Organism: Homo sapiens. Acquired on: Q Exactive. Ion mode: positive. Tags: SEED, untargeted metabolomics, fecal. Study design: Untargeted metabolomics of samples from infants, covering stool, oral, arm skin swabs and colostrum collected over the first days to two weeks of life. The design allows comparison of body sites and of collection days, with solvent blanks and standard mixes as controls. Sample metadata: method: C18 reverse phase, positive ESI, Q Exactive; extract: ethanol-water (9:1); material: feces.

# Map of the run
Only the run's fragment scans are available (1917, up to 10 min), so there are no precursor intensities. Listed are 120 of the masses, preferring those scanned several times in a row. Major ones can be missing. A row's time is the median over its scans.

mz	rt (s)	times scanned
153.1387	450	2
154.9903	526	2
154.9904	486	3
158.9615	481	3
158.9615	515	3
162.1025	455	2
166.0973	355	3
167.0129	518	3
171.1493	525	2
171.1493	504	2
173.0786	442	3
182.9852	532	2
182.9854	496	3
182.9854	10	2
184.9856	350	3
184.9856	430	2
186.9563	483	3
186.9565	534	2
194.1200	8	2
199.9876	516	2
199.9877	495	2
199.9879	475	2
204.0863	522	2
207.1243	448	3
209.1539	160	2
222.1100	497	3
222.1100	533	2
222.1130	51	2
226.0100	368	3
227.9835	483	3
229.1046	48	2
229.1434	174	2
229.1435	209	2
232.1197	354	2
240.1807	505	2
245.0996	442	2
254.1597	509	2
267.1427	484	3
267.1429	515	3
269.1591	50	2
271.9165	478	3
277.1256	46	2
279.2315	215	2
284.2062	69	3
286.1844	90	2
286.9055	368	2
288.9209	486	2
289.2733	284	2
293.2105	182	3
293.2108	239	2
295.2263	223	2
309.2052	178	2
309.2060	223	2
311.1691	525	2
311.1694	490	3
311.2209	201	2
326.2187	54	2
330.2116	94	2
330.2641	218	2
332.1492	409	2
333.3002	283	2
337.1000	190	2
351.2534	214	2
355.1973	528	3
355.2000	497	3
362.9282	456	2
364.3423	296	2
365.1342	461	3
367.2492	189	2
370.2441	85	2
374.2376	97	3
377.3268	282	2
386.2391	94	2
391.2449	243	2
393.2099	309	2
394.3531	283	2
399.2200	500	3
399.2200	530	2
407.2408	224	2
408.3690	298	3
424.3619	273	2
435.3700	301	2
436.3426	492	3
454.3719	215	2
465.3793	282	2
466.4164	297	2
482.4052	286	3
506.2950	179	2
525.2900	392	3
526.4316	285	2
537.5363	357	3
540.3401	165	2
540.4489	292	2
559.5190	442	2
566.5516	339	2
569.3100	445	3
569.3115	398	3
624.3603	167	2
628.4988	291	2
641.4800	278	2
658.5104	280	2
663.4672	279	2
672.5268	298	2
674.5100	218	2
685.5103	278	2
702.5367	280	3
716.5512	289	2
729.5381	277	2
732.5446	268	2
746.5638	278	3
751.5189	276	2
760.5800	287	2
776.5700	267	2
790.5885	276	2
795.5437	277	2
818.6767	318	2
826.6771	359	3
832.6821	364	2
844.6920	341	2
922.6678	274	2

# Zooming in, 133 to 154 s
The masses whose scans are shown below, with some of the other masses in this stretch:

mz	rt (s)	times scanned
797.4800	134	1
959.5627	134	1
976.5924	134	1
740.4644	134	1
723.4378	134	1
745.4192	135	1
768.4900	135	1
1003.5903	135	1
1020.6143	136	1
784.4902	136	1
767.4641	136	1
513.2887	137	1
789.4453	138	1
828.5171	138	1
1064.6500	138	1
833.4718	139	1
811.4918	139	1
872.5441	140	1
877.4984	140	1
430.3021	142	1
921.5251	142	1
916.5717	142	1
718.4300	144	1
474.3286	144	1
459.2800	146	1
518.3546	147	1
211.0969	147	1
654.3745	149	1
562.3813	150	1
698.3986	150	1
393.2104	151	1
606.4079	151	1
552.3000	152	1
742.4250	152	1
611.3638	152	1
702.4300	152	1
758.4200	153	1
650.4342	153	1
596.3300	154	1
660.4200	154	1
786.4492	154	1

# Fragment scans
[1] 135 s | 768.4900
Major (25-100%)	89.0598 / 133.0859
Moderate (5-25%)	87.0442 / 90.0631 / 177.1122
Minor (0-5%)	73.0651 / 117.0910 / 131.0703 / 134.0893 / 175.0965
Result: Ion C34H74NO17+, likely [M+NH4]+ of C34H70O17; structure open.
Peak assignments:
m/z 87.0442 C4H7O2+
m/z 89.0598 C4H9O2+
m/z 131.0703 C6H11O3+
Chance of each structure for C34H70O17 [M+NH4]+:
CCOCCOCCOCCOCCOCCOCCOCCOCCOCCOCCOCCOCCOCCOCCOCCOCCO (in silico), p=0.14
not listed, p=0.86

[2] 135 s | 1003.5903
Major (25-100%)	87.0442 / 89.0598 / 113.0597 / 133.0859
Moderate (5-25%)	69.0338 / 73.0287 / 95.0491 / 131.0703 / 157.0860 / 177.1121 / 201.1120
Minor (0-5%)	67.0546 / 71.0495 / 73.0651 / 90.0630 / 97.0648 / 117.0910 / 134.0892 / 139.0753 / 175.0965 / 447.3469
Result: By mass alone: 89.0598 C4H9O2+, 87.0442 C4H7O2+, 73.0287 C3H5O2+.

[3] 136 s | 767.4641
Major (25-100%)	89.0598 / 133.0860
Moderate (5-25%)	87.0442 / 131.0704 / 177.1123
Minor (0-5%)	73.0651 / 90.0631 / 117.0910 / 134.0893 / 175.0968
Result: Likely HO-PEG17-OH, OCCOCCOCCOCCOCCOCCOCCOCCOCCOCCOCCOCCOCCOCCOCCOCCOCCO (C34H70O18, [M+H]+).
Peak assignments:
m/z 87.0442 C4H7O2+
m/z 89.0598 C4H9O2+ (*CCOCCO)
m/z 131.0704 C6H11O3+
Chance of each structure for C34H70O18 [M+H]+:
HO-PEG17-OH, OCCOCCOCCOCCOCCOCCOCCOCCOCCOCCOCCOCCOCCOCCOCCOCCOCCO, p=0.80
not listed, p=0.20

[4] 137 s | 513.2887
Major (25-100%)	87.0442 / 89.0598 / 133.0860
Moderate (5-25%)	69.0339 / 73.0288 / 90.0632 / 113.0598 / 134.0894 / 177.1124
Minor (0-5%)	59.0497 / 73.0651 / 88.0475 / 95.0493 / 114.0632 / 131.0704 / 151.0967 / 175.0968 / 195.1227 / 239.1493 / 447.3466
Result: Ion formula probably C23H45O12+.
Peak assignments:
m/z 69.0339 C4H5O+
m/z 73.0288 C3H5O2+
m/z 87.0442 C4H7O2+
m/z 89.0598 C4H9O2+
m/z 113.0598 C6H9O2+
m/z 131.0704 C6H11O3+

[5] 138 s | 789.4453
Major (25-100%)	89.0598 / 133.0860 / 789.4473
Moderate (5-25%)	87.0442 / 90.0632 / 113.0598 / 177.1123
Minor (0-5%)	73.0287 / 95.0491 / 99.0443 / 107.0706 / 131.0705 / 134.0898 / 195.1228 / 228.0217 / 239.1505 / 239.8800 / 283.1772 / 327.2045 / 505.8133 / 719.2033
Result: Comes out with scan 3, and the two masses fit one molecule, C34H70O18, as [M+H]+ there and [M+Na]+ here. Likely HO-PEG17-OH, OCCOCCOCCOCCOCCOCCOCCOCCOCCOCCOCCOCCOCCOCCOCCOCCOCCO (C34H70O18, [M+Na]+). Likely class: Organooxygen compounds. Another ion of the same compound would help confirm this.
Peak assignments:
m/z 73.0287 C3H5O2+
m/z 87.0442 C4H7O2+
m/z 89.0598 C4H9O2+ (*CCOCCO)
m/z 113.0598 C6H9O2+
m/z 789.4473 C34H70NaO18+ (precursor)

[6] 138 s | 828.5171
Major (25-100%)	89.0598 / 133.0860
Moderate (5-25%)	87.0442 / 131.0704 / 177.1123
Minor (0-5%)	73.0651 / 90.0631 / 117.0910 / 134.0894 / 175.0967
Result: Likely OCCOCCOCCOCCOCCOCCOCCOCCOCCOCCOCCOCCOCCOCCOCCOCCOCCOCCO (C36H74O19, [M+NH4]+). Likely class: Organooxygen compounds.
Peak assignments:
m/z 87.0442 C4H7O2+
m/z 89.0598 C4H9O2+ (*CCOCCO)
m/z 131.0704 C6H11O3+
Chance of each structure for C36H74O19 [M+NH4]+:
OCCOCCOCCOCCOCCOCCOCCOCCOCCOCCOCCOCCOCCOCCOCCOCCOCCOCCO, p=0.70
not listed, p=0.30

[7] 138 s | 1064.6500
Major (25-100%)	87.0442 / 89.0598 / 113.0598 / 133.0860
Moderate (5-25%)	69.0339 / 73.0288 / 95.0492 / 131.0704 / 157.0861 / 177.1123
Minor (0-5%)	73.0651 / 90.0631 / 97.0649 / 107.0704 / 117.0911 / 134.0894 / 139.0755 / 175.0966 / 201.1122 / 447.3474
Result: By mass alone: 89.0598 C4H9O2+, 87.0442 C4H7O2+, 73.0288 C3H5O2+.

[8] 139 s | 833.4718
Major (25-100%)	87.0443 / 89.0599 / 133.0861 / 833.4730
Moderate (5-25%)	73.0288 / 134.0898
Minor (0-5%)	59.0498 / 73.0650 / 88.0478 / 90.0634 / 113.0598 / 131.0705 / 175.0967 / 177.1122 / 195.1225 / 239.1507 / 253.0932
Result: Appears at about the same time as scan 6, and the two masses fit one molecule, C36H74O19, as [M+NH4]+ there and [M+Na]+ here. So this ion is probably C36H74NaO19+.
Peak assignments:
m/z 73.0288 C3H5O2+
m/z 87.0443 C4H7O2+
m/z 89.0599 C4H9O2+
m/z 113.0598 C6H9O2+
m/z 131.0705 C6H11O3+
m/z 195.1225 C8H19O5+
m/z 833.4730 C36H74NaO19+ (precursor)

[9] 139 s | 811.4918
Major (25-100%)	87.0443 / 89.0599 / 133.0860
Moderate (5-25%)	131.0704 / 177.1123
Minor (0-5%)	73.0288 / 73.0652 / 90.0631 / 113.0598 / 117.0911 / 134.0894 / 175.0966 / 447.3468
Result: Comes out with scan 6, and together they fit one molecule, C36H74O19, as [M+NH4]+ there and [M+H]+ here. The ion is then C36H75O19+.
Peak assignments:
m/z 87.0443 C4H7O2+
m/z 89.0599 C4H9O2+
m/z 131.0704 C6H11O3+

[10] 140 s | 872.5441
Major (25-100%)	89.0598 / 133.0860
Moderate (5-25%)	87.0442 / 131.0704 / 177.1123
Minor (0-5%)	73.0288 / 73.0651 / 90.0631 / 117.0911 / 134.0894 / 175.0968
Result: Likely OCCOCCOCCOCCOCCOCCOCCOCCOCCOCCOCCOCCOCCOCCOCCOCCOCCOCCOCCO (C38H78O20, [M+NH4]+). Likely class: Organooxygen compounds.
Peak assignments:
m/z 87.0442 C4H7O2+
m/z 89.0598 C4H9O2+ (*CCOCCO)
m/z 131.0704 C6H11O3+
Chance of each structure for C38H78O20 [M+NH4]+:
OCCOCCOCCOCCOCCOCCOCCOCCOCCOCCOCCOCCOCCOCCOCCOCCOCCOCCOCCO, p=0.73
not listed, p=0.27

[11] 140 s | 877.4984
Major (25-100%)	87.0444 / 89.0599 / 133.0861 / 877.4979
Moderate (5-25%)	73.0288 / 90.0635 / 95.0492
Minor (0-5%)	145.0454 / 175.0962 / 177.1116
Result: Elutes with scan 10, and the two masses fit one molecule, C38H78O20, as [M+NH4]+ there and [M+Na]+ here. [M+Na]+ of C38H78O20; best candidate, uncertain: OCCOCCOCCOCCOCCOCCOCCOCCOCCOCCOCCOCCOCCOCCOCCOCCOCCOCCOCCO. Another ion of the same compound would help confirm this.
Peak assignments:
m/z 73.0288 C3H5O2+
m/z 87.0444 C4H7O2+
m/z 89.0599 C4H9O2+
m/z 95.0492 C6H7O+
m/z 175.0962 C8H15O4+
m/z 877.4979 C38H78NaO20+ (precursor)

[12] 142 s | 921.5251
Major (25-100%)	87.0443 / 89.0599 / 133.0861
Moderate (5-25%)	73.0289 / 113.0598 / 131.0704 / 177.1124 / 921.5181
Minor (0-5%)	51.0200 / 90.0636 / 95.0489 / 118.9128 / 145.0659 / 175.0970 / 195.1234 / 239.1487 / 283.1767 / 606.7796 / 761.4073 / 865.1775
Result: Likely OCCOCCOCCOCCOCCOCCOCCOCCOCCOCCOCCOCCOCCOCCOCCOCCOCCOCCOCCOCCO (C40H82O21, [M+Na]+). Likely class: Organooxygen compounds. Another ion of the same compound would help confirm this.
Peak assignments:
m/z 73.0289 C3H5O2+
m/z 87.0443 C4H7O2+
m/z 89.0599 C4H9O2+ (*CCOCCO)
m/z 113.0598 C6H9O2+
m/z 131.0704 C6H11O3+
m/z 175.0970 C8H15O4+
m/z 283.1767 C12H27O7+ (*OCCOCCOCCOCCOCCOCCO)
m/z 921.5181 C40H82NaO21+ (precursor)

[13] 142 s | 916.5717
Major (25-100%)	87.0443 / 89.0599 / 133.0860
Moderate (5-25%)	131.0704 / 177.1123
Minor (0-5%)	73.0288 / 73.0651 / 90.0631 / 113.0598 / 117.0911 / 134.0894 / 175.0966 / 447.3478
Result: Comes out with scan 12, and together they fit one molecule, C40H82O21, as [M+Na]+ there and [M+NH4]+ here. Likely OCCOCCOCCOCCOCCOCCOCCOCCOCCOCCOCCOCCOCCOCCOCCOCCOCCOCCOCCOCCO (C40H82O21, [M+NH4]+). Likely class: Organooxygen compounds.
Peak assignments:
m/z 87.0443 C4H7O2+
m/z 89.0599 C4H9O2+ (*CCOCCO)
m/z 131.0704 C6H11O3+
Chance of each structure for C40H82O21 [M+NH4]+:
OCCOCCOCCOCCOCCOCCOCCOCCOCCOCCOCCOCCOCCOCCOCCOCCOCCOCCOCCOCCO, p=0.77
not listed, p=0.23

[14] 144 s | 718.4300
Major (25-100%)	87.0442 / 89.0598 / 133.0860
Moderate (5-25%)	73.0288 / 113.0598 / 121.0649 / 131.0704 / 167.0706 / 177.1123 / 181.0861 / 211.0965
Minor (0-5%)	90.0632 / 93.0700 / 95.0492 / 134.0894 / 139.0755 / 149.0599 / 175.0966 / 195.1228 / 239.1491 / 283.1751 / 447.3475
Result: By mass alone: 89.0598 C4H9O2+, 87.0442 C4H7O2+, 73.0288 C3H5O2+. Ranked ion formulas (unconfirmed): C36H65NO11P+, score 0.29.

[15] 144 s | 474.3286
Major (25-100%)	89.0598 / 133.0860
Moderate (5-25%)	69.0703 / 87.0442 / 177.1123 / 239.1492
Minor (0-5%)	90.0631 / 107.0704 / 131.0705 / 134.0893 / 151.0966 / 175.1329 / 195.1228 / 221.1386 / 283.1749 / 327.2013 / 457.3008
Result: Ion C21H48NO10+, likely [M+NH4]+ of C21H44O10; structure open.
Peak assignments:
m/z 69.0703 C5H9+
m/z 87.0442 C4H7O2+
m/z 89.0598 C4H9O2+
m/z 195.1228 C8H19O5+
m/z 239.1492 C10H23O6+
m/z 283.1749 C12H27O7+ (loss of C9H21NO3)
Chance of each structure for C21H44O10 [M+NH4]+:
CCCOCCOCCOCCOCCOCCOCCOCCOCCOCCO, p=0.10
CC(O)COC(C)COC(C)COCCOCCOCCOCCOCCOCCO (in silico), p=0.08
CC(CO)OCC(C)OCC(C)OCCOCCOCCOCCOCCOCCO (in silico), p=0.07
CC(C)OCCOCCOCCOCCOCCOCCOCCOCCOCCO, p=0.03
not listed, p=0.72

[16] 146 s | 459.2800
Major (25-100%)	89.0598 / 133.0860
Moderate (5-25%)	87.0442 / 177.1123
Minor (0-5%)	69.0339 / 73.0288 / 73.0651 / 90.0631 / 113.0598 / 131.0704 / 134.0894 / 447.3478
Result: Likely decaethylene glycol, OCCOCCOCCOCCOCCOCCOCCOCCOCCOCCO (C20H42O11, [M+H]+).
Peak assignments:
m/z 73.0288 C3H5O2+
m/z 87.0442 C4H7O2+
m/z 89.0598 C4H9O2+ (*CCOCCO)
m/z 113.0598 C6H9O2+
Chance of each structure for C20H42O11 [M+H]+:
decaethylene glycol, OCCOCCOCCOCCOCCOCCOCCOCCOCCOCCO, p=0.77
not listed, p=0.23

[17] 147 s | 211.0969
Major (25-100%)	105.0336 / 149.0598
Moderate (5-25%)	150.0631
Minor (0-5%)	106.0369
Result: [M+H]+ of C11H14O4; a weak lead is 2-(2-Hydroxyethoxy)ethyl benzoate, O=C(OCCOCCO)c1ccccc1 or something close to it.
Peak assignments:
m/z 105.0336 C7H5O+ (loss of C4H10O3)
m/z 149.0598 C9H9O2+ (loss of C2H6O2)
Chance of each structure for C11H14O4 [M+H]+:
2-(2-Hydroxyethoxy)ethyl benzoate, O=C(OCCOCCO)c1ccccc1, p=0.44
not listed, p=0.56

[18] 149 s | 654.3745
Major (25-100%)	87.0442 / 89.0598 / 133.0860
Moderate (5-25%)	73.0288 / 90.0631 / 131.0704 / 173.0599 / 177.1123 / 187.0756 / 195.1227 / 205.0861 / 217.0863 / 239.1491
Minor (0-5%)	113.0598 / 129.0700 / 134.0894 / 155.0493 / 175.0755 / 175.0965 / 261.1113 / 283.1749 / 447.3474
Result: By mass alone: 89.0598 C4H9O2+, 87.0442 C4H7O2+, 73.0288 C3H5O2+.

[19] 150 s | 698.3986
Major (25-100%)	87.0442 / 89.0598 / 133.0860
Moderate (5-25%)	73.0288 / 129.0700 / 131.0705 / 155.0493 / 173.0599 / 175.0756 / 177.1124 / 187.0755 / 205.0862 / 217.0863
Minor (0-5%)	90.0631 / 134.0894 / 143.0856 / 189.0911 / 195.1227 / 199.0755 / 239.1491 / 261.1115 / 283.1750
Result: By mass alone: 129.0700 C10H9+, 89.0598 C4H9O2+, 87.0442 C4H7O2+, 73.0288 C3H5O2+. Ranked ion formulas (unconfirmed): C32H60NO15+, score 0.14.

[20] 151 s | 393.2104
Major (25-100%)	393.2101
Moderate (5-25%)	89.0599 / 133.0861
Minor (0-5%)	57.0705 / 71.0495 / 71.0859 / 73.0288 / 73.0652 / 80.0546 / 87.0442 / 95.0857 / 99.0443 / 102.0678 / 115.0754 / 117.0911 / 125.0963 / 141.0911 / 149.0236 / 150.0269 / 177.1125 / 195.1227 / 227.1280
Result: By mass alone: 89.0599 C4H9O2+, 87.0442 C4H7O2+, 73.0288 C3H5O2+, 71.0859 C5H11+, 57.0705 C4H9+. Ranked ion formulas (unconfirmed): C18H33O9+, score 0.22.

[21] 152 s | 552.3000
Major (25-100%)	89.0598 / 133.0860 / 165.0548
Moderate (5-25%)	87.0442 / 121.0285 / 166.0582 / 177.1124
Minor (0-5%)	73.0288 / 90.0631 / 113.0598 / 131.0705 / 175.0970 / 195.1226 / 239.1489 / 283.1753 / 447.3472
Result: Ion C25H46NO12+, likely [M+NH4]+ of C25H42O12; structure open.
Peak assignments:
m/z 73.0288 C3H5O2+
m/z 87.0442 C4H7O2+
m/z 89.0598 C4H9O2+
m/z 121.0285 C7H5O2+
m/z 165.0548 C9H9O3+
Chance of each structure for C25H42O12 [M+NH4]+:
O=C(OCCOCCOCCOCCOCCOCCOCCOCCOCCO)c1ccccc1O (in silico), p=0.15
O=C(OCCOCCOCCOCCOCCOCCOCCOCCOCCO)c1ccc(O)cc1, p=0.10
not listed, p=0.75

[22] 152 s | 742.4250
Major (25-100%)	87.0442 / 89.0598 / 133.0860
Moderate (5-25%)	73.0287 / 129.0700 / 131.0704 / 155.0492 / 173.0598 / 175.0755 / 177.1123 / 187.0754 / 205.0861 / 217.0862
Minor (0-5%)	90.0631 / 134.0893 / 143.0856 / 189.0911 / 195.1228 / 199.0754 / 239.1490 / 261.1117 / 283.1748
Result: By mass alone: 129.0700 C10H9+, 89.0598 C4H9O2+, 87.0442 C4H7O2+, 73.0287 C3H5O2+.

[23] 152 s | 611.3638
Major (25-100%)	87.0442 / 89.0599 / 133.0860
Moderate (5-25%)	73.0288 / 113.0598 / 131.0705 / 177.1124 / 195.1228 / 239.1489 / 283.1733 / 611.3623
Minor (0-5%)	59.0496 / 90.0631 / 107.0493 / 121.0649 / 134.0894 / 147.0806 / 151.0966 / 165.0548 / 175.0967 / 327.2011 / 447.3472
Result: Ion C27H56NaO13+, likely [M+Na]+ of C27H56O13; structure open. Another ion of the same compound would help confirm this.
Peak assignments:
m/z 73.0288 C3H5O2+
m/z 87.0442 C4H7O2+
m/z 89.0599 C4H9O2+
m/z 107.0493 C7H7O+
m/z 113.0598 C6H9O2+
m/z 131.0705 C6H11O3+
m/z 195.1228 C8H19O5+
m/z 239.1489 C10H23O6+
m/z 611.3623 C27H56NaO13+ (precursor)

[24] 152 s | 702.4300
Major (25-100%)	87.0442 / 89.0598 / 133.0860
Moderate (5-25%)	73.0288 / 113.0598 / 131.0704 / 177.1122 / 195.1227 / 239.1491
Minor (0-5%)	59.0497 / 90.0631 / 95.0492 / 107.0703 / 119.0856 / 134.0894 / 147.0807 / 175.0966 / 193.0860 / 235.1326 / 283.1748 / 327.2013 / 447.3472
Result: By mass alone: 89.0598 C4H9O2+, 87.0442 C4H7O2+, 73.0288 C3H5O2+.

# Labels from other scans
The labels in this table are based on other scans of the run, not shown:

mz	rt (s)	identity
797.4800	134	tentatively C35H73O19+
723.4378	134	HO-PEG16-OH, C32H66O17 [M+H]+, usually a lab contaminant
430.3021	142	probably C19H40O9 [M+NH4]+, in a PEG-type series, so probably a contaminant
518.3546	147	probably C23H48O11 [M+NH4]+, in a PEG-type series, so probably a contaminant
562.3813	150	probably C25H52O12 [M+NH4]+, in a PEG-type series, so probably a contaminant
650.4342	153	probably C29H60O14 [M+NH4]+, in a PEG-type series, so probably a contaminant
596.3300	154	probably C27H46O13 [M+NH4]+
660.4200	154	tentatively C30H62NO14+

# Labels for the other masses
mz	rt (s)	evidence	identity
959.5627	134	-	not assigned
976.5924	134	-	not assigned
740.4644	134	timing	probably [M+NH4]+ of the molecule that gives 723.4378 (HO-PEG16-OH), usually a lab contaminant
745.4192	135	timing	probably [M+Na]+ of the molecule that gives 723.4378 (HO-PEG16-OH), usually a lab contaminant
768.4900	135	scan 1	probably C34H70O17 [M+NH4]+, in a PEG-type series, so probably a contaminant
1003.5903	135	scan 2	not assigned
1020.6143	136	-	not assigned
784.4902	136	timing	probably [M+NH4]+ of the molecule that gives 767.4641 (likely HO-PEG17-OH), usually a lab contaminant
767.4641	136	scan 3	likely HO-PEG17-OH, C34H70O18 [M+H]+, usually a lab contaminant
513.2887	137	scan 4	tentatively C23H45O12+
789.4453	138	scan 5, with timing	probably [M+Na]+ of the molecule that gives 767.4641 (likely HO-PEG17-OH), usually a lab contaminant
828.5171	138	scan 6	likely OCCOCCOCCOCCOCCOCCOCCOCCOCCOCCOCCOCCOCCOCCOCCOCCOCCOCCO, C36H74O19 [M+NH4]+, usually a lab contaminant
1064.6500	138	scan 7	not assigned
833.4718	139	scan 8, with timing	probably [M+Na]+ of the molecule that gives 828.5171 (C36H74O19), usually a lab contaminant
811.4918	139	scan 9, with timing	probably [M+H]+ of the molecule that gives 828.5171 (C36H74O19), usually a lab contaminant
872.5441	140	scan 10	likely OCCOCCOCCOCCOCCOCCOCCOCCOCCOCCOCCOCCOCCOCCOCCOCCOCCOCCOCCO, C38H78O20 [M+NH4]+, usually a lab contaminant
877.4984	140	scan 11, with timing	probably [M+Na]+ of the molecule that gives 872.5441 (C38H78O20), usually a lab contaminant
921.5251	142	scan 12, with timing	probably [M+Na]+ of the molecule that gives 916.5717 (C40H82O21), usually a lab contaminant
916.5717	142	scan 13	likely OCCOCCOCCOCCOCCOCCOCCOCCOCCOCCOCCOCCOCCOCCOCCOCCOCCOCCOCCOCCO, C40H82O21 [M+NH4]+, usually a lab contaminant
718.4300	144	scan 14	not assigned
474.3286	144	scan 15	probably C21H44O10 [M+NH4]+, in a PEG-type series, so probably a contaminant
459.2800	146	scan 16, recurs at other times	likely decaethylene glycol, C20H42O11 [M+H]+, usually a lab contaminant (perhaps background, or a peak's tail)
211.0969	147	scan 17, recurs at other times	tentatively 2-(2-Hydroxyethoxy)ethyl benzoate or an isomer, C11H14O4 [M+H]+, usually a lab contaminant (perhaps background, or a peak's tail)
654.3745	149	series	probably a PEG-type polymer or detergent, in a series 44.026 Da apart in neutral mass
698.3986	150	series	probably a PEG-type polymer or detergent, in a series 44.026 Da apart in neutral mass
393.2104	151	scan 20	not assigned
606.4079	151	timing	probably [M+NH4]+ of the molecule that gives 611.3638 (C27H56O13)
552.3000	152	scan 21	probably C25H42O12 [M+NH4]+
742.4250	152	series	probably a PEG-type polymer or detergent, in a series 44.026 Da apart in neutral mass
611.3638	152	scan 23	probably C27H56O13 [M+Na]+
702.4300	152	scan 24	not assigned
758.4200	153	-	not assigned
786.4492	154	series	probably a PEG-type polymer or detergent, in a series 44.026 Da apart in neutral mass

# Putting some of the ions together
- At 134 s, 3 masses probably come from one molecule, HO-PEG16-OH (C32H66O17), usually a lab contaminant: 723.4378 [M+H]+, 745.4192 [M+Na]+ and 740.4644 [M+NH4]+.
- At 136 s, 3 masses probably come from one molecule, likely HO-PEG17-OH (C34H70O18), usually a lab contaminant: 767.4641 [M+H]+, 789.4453 [M+Na]+ and 784.4902 [M+NH4]+.
- At 138 s, 3 masses probably come from one molecule, likely OCCOCCOCCOCCOCCOCCOCCOCCOCCOCCOCCOCCOCCOCCOCCOCCOCCOCCO (C36H74O19), usually a lab contaminant: 828.5171 [M+NH4]+, 811.4918 [M+H]+ and 833.4718 [M+Na]+.
- At 140 s, 2 masses probably come from one molecule, likely OCCOCCOCCOCCOCCOCCOCCOCCOCCOCCOCCOCCOCCOCCOCCOCCOCCOCCOCCO (C38H78O20), usually a lab contaminant: 872.5441 [M+NH4]+ and 877.4984 [M+Na]+.
- At 142 s, 2 masses probably come from one molecule, likely OCCOCCOCCOCCOCCOCCOCCOCCOCCOCCOCCOCCOCCOCCOCCOCCOCCOCCOCCOCCO (C40H82O21), usually a lab contaminant: 916.5717 [M+NH4]+ and 921.5251 [M+Na]+.
- At 152 s, 2 masses probably come from one molecule, C27H56O13: 611.3638 [M+Na]+ and 606.4079 [M+NH4]+.